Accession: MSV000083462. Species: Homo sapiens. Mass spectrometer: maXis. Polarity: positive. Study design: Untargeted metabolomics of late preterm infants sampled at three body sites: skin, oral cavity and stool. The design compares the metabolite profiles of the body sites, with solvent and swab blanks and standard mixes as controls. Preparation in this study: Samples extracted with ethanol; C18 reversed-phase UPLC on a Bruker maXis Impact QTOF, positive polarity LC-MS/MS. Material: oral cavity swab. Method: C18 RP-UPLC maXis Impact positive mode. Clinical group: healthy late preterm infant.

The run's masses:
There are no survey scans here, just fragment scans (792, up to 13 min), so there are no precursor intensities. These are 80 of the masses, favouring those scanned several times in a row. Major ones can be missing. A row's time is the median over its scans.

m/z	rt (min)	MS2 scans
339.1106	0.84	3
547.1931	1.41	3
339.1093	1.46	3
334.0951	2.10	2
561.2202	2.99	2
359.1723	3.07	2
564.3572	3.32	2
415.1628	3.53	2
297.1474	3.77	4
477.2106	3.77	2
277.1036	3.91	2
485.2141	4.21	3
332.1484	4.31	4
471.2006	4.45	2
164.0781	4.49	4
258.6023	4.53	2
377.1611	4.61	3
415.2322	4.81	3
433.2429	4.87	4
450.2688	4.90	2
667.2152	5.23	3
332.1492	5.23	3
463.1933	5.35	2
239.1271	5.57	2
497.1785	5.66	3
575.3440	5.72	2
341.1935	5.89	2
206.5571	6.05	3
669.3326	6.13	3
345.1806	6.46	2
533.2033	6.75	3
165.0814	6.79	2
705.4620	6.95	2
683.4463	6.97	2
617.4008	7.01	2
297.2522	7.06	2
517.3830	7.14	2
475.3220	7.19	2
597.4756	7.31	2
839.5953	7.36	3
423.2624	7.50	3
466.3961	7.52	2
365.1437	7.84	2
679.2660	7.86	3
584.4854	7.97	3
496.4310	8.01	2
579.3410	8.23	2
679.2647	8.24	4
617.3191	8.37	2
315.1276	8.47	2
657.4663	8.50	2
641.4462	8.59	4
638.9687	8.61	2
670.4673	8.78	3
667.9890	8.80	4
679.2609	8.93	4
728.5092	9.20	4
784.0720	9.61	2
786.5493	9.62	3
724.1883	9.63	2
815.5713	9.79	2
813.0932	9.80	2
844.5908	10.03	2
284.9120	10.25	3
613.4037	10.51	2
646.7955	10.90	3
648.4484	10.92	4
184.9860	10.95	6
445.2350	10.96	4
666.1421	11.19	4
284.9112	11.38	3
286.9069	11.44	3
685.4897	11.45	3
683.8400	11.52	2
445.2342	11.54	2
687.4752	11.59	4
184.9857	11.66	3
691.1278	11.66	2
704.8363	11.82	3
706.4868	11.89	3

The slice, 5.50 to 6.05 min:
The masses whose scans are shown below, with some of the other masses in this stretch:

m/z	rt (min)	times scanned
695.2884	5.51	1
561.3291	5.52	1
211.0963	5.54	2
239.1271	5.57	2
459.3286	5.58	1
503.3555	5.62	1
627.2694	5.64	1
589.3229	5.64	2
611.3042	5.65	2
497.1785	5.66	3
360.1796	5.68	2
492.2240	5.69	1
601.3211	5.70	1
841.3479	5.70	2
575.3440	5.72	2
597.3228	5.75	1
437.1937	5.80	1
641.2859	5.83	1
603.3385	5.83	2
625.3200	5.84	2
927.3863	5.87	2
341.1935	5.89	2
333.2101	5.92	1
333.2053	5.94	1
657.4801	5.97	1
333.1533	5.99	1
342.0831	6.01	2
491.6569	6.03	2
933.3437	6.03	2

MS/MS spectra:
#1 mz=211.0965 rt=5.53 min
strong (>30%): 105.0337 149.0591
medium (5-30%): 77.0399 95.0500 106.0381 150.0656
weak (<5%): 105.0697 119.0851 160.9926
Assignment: [M+H]+ of C11H14O4, probably 2-(2-Hydroxyethoxy)ethyl benzoate, O=C(OCCOCCO)c1ccccc1. Estimated probability 0.75. Class: Benzene and substituted derivatives.
Structure candidates for C11H14O4 [M+H]+, most likely first: 2-(2-Hydroxyethoxy)ethyl benzoate, O=C(OCCOCCO)c1ccccc1 0.75; not listed 0.25
Peak formulas, by exact mass: 149.0591 C9H9O2+ (*CCOC(=O)c1ccccc1); 105.0337 C7H5O+ benzoyl; 95.0500 C6H7O+; 77.0399 C6H5+ phenyl

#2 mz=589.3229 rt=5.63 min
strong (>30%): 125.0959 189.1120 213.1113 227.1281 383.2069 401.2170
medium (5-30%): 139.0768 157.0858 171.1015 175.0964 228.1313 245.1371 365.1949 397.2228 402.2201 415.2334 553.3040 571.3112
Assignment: Ion formula probably C29H49O12+.
Peak formulas, by exact mass: 571.3112 C29H47O11+ (H2O lost); 553.3040 C29H45O10+ (2 H2O lost); 415.2334 C21H35O8+; 401.2170 C20H33O8+; 397.2228 C21H33O7+; 383.2069 C20H31O7+; 365.1949 C20H29O6+; 245.1371 C12H21O5+; 227.1281 C12H19O4+; 213.1113 C11H17O4+; 189.1120 C9H17O4+; 175.0964 C8H15O4+; 171.1015 C9H15O3+; 157.0858 C8H13O3+; 139.0768 C8H11O2+; 125.0959 C8H13O+

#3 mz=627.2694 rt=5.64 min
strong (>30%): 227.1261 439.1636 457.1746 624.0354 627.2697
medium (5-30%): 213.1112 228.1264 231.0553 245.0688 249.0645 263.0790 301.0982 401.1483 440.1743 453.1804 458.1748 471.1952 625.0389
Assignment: Unknown.

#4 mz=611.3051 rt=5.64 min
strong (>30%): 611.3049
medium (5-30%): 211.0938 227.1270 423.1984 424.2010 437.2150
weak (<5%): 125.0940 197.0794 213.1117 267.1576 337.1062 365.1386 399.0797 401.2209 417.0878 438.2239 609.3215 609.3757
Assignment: Ion formula probably C29H48NaO12+.
Peak formulas, by exact mass: 611.3049 precursor; 365.1386 C13H26NaO10+; 337.1062 C11H22NaO10+; 213.1117 C11H17O4+

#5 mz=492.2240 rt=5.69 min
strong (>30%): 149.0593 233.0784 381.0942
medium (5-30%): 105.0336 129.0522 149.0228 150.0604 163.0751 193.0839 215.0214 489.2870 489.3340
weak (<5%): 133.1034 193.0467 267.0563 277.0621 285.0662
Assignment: C25H34NO9+; most likely C25H30O9 as [M+NH4]+. No structure assigned. Estimated probability 0.86. Class: Benzene and substituted derivatives. This ion alone may not settle the call.
Peak formulas, by exact mass: 233.0784 C13H13O4+; 193.0839 C11H13O3+; 163.0751 C10H11O2+; 149.0593 C9H9O2+; 149.0228 C8H5O3+; 105.0336 C7H5O+

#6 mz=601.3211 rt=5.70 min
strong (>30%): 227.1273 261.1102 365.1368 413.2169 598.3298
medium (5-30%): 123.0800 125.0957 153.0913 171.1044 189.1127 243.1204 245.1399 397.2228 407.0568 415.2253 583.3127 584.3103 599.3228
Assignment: C30H49O12+; most likely C30H48O12 as [M+H]+. No structure assigned. This scan alone may not settle the call. Estimated probability 0.86.
Peak formulas, by exact mass: 583.3127 C30H47O11+ (H2O lost); 413.2169 C21H33O8+; 397.2228 C21H33O7+; 261.1102 C15H17O4+; 245.1399 C12H21O5+; 243.1204 C12H19O5+; 227.1273 C12H19O4+; 189.1127 C9H17O4+; 153.0913 C9H13O2+; 125.0957 C8H13O+; 123.0800 C8H11O+

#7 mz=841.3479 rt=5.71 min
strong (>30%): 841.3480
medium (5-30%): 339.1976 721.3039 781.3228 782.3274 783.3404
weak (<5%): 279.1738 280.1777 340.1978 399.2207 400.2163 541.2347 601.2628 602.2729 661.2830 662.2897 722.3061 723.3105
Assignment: Losses from the precursor: C2H4O2 to 781.3228, C6H12O6 to 661.2830.

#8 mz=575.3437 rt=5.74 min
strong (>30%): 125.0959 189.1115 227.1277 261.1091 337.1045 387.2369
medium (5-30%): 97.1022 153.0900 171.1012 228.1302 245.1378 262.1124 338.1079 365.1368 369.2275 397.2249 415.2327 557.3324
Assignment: Ion formula probably C29H51O11+. Estimated probability 0.72.
Peak formulas, by exact mass: 557.3324 C29H49O10+ (H2O lost); 415.2327 C21H35O8+; 397.2249 C21H33O7+; 387.2369 C20H35O7+; 369.2275 C20H33O6+; 261.1091 C15H17O4+; 245.1378 C12H21O5+; 227.1277 C12H19O4+; 189.1115 C9H17O4+; 171.1012 C9H15O3+; 153.0900 C9H13O2+; 125.0959 C8H13O+; 97.1022 C7H13+

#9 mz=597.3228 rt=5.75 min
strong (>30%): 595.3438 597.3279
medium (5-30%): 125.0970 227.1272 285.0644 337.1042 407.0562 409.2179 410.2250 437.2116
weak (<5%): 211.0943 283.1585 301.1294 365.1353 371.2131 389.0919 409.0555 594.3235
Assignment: The ion is C29H50NaO11+. This scan alone may not settle the call.

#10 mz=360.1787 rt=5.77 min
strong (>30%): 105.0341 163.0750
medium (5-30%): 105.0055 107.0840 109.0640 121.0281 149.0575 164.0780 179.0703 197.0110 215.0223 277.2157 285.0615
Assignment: [M+NH4]+ of C20H22O5; best candidate, uncertain: Di(propylene glycol) dibenzoate, CC(COCC(C)OC(=O)c1ccccc1)OC(=O)c1ccccc1. Estimated probability 0.61. Class: Benzene and substituted derivatives.
Structure candidates for C20H22O5 [M+NH4]+, most likely first: Di(propylene glycol) dibenzoate, CC(COCC(C)OC(=O)c1ccccc1)OC(=O)c1ccccc1 0.61; 2-(2-benzoyloxypropoxy)propyl benzoate, CC(COC(=O)c1ccccc1)OCC(C)OC(=O)c1ccccc1 0.14; 2-(1-benzoyloxypropan-2-yloxy)propyl benzoate, CC(COC(=O)c1ccccc1)OC(C)COC(=O)c1ccccc1 0.06; 3-(3-benzoyloxypropoxy)propyl benzoate, O=C(OCCCOCCCOC(=O)c1ccccc1)c1ccccc1 0.04; not listed 0.15
Peak formulas, by exact mass: 179.0703 C10H11O3+; 163.0750 C10H11O2+; 149.0575 C9H9O2+; 121.0281 C7H5O2+; 109.0640 C7H9O+; 107.0840 C8H11+; 105.0341 C7H5O+

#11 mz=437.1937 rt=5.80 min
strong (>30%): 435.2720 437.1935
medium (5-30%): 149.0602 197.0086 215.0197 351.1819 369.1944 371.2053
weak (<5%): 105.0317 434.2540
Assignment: Ion formula probably C24H30NaO6+. This scan alone may not settle the call.

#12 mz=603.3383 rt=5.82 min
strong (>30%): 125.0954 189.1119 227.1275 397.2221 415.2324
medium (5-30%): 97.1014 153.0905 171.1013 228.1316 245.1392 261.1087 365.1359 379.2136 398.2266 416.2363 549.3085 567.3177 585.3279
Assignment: Ion formula probably C30H51O12+. This ion alone may not settle the call. Estimated probability 0.87.
Peak formulas, by exact mass: 585.3279 C30H49O11+ (H2O lost); 567.3177 C30H47O10+ (2 H2O lost); 549.3085 C30H45O9+ (3 H2O lost); 415.2324 C21H35O8+; 397.2221 C21H33O7+; 379.2136 C21H31O6+; 261.1087 C15H17O4+; 245.1392 C12H21O5+; 227.1275 C12H19O4+; 189.1119 C9H17O4+; 171.1013 C9H15O3+; 153.0905 C9H13O2+; 125.0954 C8H13O+; 97.1014 C7H13+

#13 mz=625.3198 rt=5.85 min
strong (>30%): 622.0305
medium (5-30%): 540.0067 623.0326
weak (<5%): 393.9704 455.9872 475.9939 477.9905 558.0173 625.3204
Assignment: Ion formula probably C30H50NaO12+. This scan alone may not settle the call. Much of the strong signal is not assigned to this ion.

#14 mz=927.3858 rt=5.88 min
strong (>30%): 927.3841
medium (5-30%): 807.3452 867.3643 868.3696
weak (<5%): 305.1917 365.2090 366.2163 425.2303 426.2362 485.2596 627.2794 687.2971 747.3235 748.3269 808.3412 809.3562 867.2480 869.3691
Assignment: Losses from the precursor: C2H4O2 to 867.3643, C6H12O6 to 747.3235.

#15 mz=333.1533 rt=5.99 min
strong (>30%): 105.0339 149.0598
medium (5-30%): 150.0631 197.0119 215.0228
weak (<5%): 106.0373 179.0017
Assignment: [M+NH4]+ of C18H18O5; best candidate, uncertain: Diethylene glycol dibenzoate, O=C(OCCOCCOC(=O)c1ccccc1)c1ccccc1. The selected precursor is its M+1 isotope peak. Estimated probability 0.60.

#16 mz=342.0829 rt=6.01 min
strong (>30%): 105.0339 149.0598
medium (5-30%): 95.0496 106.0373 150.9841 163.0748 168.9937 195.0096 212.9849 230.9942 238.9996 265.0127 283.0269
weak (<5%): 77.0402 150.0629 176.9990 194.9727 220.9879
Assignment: Likely calcium adduct ion: CaC17H19N2OCl+. Estimated probability 0.55.

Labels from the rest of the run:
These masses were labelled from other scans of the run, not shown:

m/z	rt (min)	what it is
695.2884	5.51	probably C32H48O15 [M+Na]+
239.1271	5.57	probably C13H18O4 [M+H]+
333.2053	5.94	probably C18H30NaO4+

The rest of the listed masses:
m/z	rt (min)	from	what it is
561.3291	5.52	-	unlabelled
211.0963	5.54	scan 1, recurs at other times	likely 2-(2-Hydroxyethoxy)ethyl benzoate, C11H14O4 [M+H]+, usually a lab contaminant (perhaps background, or a peak's tail)
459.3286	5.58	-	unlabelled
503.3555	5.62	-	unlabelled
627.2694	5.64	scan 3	unlabelled
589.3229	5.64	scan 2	tentatively C29H49O12+
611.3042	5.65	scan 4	tentatively C29H48NaO12+
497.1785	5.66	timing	probably [M+Na]+ of the molecule that gives 492.2240 (C25H30O9)
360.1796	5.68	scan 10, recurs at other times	tentatively Di(propylene glycol) dibenzoate, C20H22O5 [M+NH4]+, usually a lab contaminant (perhaps background, or a peak's tail)
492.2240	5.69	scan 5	probably C25H30O9 [M+NH4]+
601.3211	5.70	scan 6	probably C30H48O12 [M+H]+
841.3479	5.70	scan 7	unlabelled
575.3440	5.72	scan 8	tentatively C29H51O11+
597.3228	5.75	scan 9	probably C29H50NaO11+
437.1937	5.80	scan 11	tentatively C24H30NaO6+
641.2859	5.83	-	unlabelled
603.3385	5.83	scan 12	tentatively C30H51O12+
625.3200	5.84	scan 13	tentatively C30H50NaO12+ (the spectrum may be mixed)
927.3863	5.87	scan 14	unlabelled
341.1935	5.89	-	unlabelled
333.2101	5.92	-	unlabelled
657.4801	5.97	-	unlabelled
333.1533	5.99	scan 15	perhaps an isotope peak of C18H22NO5+
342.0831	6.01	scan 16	probably a calcium adduct ion
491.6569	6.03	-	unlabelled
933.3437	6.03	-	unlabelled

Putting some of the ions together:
- At 5.69 min, 2 masses probably come from one molecule, C25H30O9: 492.2240 [M+NH4]+ and 497.1785 [M+Na]+.